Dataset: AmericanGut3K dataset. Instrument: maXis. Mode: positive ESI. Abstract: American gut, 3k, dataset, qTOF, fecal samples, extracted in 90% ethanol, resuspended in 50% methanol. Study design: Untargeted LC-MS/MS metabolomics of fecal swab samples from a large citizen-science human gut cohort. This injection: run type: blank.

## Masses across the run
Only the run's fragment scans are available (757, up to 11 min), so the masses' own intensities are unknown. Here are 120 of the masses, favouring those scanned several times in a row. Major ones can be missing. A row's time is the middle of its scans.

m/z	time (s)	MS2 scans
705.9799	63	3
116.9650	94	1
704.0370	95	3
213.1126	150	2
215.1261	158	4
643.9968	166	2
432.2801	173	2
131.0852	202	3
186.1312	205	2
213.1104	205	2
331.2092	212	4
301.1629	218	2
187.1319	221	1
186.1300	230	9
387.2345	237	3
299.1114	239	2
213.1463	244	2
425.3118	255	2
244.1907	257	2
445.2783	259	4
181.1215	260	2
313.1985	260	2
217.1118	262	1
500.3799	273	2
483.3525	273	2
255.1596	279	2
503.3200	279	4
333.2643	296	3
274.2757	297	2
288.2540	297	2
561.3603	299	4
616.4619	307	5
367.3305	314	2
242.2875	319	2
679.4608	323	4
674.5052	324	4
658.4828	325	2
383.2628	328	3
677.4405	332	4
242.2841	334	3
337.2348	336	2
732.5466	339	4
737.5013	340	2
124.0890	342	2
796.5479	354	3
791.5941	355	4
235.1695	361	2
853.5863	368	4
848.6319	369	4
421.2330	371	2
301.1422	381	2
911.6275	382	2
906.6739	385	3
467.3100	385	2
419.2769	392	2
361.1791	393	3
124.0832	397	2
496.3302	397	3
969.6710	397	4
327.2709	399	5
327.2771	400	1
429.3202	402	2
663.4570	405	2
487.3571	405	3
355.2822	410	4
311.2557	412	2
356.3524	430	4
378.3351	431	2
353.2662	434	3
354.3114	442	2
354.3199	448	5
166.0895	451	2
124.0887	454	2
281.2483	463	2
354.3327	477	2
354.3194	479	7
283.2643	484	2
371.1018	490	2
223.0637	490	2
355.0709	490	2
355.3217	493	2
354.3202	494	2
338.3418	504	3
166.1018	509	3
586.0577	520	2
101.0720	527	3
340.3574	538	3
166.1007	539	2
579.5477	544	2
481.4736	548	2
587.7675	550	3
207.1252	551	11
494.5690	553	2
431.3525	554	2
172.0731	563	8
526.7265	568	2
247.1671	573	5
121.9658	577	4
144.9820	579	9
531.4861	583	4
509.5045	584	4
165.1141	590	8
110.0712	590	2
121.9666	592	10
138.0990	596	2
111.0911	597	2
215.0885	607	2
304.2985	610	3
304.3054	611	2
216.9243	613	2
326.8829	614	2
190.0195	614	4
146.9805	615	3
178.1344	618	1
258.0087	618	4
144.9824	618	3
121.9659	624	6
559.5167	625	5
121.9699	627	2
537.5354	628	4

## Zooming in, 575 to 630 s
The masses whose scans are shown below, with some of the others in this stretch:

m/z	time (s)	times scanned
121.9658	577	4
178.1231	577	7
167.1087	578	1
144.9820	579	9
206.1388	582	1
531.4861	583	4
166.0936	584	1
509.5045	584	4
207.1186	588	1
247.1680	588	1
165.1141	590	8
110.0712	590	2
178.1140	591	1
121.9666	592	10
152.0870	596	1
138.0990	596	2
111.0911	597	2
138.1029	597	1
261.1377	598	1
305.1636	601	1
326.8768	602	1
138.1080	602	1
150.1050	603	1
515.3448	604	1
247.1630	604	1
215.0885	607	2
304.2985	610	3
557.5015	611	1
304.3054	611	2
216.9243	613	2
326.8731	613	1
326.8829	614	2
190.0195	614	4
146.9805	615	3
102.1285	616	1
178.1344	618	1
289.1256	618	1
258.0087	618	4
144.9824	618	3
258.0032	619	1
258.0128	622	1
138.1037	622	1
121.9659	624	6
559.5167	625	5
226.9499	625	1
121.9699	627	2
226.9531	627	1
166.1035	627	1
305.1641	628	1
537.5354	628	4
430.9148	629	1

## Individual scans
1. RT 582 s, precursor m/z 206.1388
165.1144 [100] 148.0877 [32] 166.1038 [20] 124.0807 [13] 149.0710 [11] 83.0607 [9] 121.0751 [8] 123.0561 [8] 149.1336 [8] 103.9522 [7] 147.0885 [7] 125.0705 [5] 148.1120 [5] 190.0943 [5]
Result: Ion formula probably C10H16N5+. This ion alone may not settle the call.

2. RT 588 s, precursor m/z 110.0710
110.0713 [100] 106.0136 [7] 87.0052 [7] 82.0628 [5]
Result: Ion C5H8N3+, likely [M+H]+ of C5H7N3; structure open.

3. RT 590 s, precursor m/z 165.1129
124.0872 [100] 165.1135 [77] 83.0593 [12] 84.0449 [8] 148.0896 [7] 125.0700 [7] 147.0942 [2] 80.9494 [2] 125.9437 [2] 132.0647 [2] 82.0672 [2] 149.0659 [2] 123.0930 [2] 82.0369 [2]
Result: The ion is C8H13N4+. A better scan would help confirm this.
Peak assignments:
- 165.1135 = C8H13N4+ (precursor)
- 124.0872 = C6H10N3+ (loss of C2H3N)
- 83.0593 = C4H7N2+ (loss of C4H6N2)

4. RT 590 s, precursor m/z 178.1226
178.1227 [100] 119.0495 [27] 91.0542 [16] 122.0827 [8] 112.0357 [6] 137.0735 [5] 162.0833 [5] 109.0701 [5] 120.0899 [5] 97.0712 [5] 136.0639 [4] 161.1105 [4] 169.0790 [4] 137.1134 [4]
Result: The ion is C11H16NO+.

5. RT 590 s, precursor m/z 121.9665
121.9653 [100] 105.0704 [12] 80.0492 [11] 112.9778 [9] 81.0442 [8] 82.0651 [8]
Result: Likely inorganic or metal-containing ion. A better scan would help confirm this.

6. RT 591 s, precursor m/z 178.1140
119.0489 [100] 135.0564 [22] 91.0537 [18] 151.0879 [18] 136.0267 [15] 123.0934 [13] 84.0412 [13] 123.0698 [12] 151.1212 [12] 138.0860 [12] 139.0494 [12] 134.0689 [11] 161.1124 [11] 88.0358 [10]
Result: No formula scored well. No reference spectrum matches.

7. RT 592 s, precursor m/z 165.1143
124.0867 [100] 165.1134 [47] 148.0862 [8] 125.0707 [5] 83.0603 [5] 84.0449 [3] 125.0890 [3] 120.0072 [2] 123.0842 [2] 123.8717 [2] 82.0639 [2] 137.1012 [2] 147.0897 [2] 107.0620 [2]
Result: The ion is C8H13N4+. A better scan would help confirm this.
Peak assignments:
- 165.1134 = C8H13N4+ (precursor)
- 148.0862 = C8H10N3+ (loss of NH3)
- 124.0867 = C6H10N3+ (loss of C2H3N)
- 83.0603 = C4H7N2+ (loss of C4H6N2)

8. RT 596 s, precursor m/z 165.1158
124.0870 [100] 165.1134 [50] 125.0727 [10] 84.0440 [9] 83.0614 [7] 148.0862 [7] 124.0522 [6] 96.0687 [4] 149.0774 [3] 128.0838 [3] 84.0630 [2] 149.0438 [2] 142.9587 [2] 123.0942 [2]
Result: No formula scored well. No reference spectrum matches.

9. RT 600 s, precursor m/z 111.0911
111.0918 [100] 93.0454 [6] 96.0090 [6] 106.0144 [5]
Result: Ion formula probably C6H11N2+.

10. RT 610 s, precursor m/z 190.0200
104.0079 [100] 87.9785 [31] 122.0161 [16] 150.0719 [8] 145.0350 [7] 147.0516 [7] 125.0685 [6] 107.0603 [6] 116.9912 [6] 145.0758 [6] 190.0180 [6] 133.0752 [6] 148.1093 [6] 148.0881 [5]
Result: No formula scored well. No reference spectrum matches.

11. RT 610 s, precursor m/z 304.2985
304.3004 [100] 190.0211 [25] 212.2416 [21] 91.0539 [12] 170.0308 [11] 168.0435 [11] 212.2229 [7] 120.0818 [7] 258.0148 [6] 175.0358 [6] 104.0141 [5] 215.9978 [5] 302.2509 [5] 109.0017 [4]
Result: Ion formula probably C21H38N+.

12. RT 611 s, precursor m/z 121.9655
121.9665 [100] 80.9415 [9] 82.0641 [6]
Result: Likely inorganic or metal-containing ion. A better scan would help confirm this.

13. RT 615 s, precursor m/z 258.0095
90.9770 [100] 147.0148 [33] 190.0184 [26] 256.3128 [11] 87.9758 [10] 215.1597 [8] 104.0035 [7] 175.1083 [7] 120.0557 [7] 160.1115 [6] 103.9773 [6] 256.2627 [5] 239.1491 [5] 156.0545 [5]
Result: Likely inorganic or metal-containing ion.

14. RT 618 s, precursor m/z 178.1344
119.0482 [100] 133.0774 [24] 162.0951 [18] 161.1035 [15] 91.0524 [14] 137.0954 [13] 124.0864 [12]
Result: Ion C10H16N3+, likely [M+H]+ of C10H15N3; structure open.

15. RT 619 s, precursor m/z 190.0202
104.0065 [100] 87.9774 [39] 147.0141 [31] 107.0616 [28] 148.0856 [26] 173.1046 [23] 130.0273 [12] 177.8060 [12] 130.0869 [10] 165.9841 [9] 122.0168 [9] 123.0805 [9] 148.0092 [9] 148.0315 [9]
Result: Neutral losses: HNCO to 147.0141. No formula scored well. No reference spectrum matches.

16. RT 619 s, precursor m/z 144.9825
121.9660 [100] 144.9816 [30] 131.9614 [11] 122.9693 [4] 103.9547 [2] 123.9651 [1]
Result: Likely inorganic or metal-containing ion.

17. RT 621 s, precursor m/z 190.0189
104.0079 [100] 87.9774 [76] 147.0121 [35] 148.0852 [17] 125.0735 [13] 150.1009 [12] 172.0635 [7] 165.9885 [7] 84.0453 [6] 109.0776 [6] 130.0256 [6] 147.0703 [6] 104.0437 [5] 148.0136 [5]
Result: Neutral losses: HNCO to 147.0121. By mass alone: 84.0453 C4H6NO+. No formula scored well. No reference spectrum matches.

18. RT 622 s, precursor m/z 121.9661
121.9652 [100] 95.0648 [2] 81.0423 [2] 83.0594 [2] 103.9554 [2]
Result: Likely inorganic or metal-containing ion. A better scan would help confirm this.

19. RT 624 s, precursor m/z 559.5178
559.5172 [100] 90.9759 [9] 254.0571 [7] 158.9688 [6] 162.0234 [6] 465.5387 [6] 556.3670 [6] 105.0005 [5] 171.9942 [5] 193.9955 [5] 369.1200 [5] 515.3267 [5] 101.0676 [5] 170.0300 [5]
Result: Ion formula probably C34H68N2NaO2+. This ion alone may not settle the call.

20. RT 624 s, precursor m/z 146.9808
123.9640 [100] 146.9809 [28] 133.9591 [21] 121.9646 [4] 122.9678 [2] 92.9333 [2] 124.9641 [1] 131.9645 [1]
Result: Likely inorganic or metal-containing ion.

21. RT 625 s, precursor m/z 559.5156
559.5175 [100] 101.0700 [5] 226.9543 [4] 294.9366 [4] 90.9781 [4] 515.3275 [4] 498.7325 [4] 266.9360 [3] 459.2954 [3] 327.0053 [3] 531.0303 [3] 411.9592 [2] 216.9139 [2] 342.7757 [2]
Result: Ion formula probably C34H68N2NaO2+. This ion alone may not settle the call.

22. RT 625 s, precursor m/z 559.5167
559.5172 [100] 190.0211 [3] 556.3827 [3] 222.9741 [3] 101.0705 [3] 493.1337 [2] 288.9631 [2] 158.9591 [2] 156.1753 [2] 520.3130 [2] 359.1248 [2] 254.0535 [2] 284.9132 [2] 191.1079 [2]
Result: Ion formula probably C34H68N2NaO2+. This ion alone may not settle the call.

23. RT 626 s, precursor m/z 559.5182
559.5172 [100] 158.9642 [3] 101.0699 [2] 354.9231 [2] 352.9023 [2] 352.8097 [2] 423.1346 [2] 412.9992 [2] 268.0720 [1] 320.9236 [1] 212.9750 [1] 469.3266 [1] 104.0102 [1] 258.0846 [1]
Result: Ion formula probably C34H68N2NaO2+. This ion alone may not settle the call.

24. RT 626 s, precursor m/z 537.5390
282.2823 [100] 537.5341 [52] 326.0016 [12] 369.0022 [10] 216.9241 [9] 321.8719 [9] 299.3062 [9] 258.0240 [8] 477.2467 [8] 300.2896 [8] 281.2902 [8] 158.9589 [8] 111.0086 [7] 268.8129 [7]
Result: The ion is C34H69N2O2+. A better scan would help confirm this. Some main peaks are unassigned, so the spectrum may be mixed.

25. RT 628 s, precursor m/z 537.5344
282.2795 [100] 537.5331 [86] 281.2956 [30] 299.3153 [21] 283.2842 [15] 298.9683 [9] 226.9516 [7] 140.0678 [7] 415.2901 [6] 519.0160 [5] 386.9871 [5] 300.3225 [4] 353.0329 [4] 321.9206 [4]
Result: Ion formula probably C34H69N2O2+.
Possible structures for C34H68N2O2 [M+H]+ (probability):
- N-[2-(hexadecanoylamino)ethyl]hexadecanamide, CCCCCCCCCCCCCCCC(=O)NCCNC(=O)CCCCCCCCCCCCCCC 0.38
- 2-hexyl-N-[2-(2-hexyldecanoylamino)ethyl]decanamide, CCCCCCCCC(CCCCCC)C(=O)NCCNC(=O)C(CCCCCC)CCCCCCCC 0.06
- none of these 0.56
Peak assignments:
- 537.5331 = C34H69N2O2+ (precursor)
- 282.2795 = C18H36NO+
- 281.2956 = C18H37N2+

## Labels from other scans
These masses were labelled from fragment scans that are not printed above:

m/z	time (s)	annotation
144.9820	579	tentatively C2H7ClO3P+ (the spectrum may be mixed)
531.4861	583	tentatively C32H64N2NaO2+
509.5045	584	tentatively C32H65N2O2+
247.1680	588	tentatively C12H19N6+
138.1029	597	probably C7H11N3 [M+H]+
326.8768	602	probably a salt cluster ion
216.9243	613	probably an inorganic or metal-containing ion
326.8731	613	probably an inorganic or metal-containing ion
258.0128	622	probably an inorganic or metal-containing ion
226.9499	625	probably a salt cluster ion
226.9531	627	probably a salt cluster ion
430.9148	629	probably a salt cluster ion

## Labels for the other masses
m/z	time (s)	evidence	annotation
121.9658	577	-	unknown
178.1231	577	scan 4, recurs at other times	probably C11H16NO+ (perhaps background, or a peak's tail)
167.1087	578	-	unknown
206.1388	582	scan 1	tentatively C10H16N5+
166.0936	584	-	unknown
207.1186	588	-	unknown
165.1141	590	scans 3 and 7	probably C8H13N4+
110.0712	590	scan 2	probably C5H7N3 [M+H]+
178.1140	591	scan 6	unknown
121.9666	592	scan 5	probably an inorganic or metal-containing ion
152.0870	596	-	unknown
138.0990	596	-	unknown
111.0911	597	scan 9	tentatively C6H11N2+
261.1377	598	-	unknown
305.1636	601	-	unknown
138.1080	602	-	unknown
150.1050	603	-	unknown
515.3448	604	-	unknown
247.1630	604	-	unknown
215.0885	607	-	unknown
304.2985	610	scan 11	tentatively C21H38N+
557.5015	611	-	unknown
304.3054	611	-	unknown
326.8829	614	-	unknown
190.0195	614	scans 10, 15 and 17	unknown
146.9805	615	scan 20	probably an inorganic or metal-containing ion
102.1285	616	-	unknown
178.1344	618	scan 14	probably C10H15N3 [M+H]+
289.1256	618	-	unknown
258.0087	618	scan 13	probably an inorganic or metal-containing ion
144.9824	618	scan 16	probably an inorganic or metal-containing ion
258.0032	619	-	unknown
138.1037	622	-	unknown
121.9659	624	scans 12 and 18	probably an inorganic or metal-containing ion
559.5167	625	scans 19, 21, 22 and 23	tentatively C34H68N2NaO2+
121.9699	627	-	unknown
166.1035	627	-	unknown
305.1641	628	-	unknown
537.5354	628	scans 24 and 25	probably C34H69N2O2+ (the spectrum may be mixed)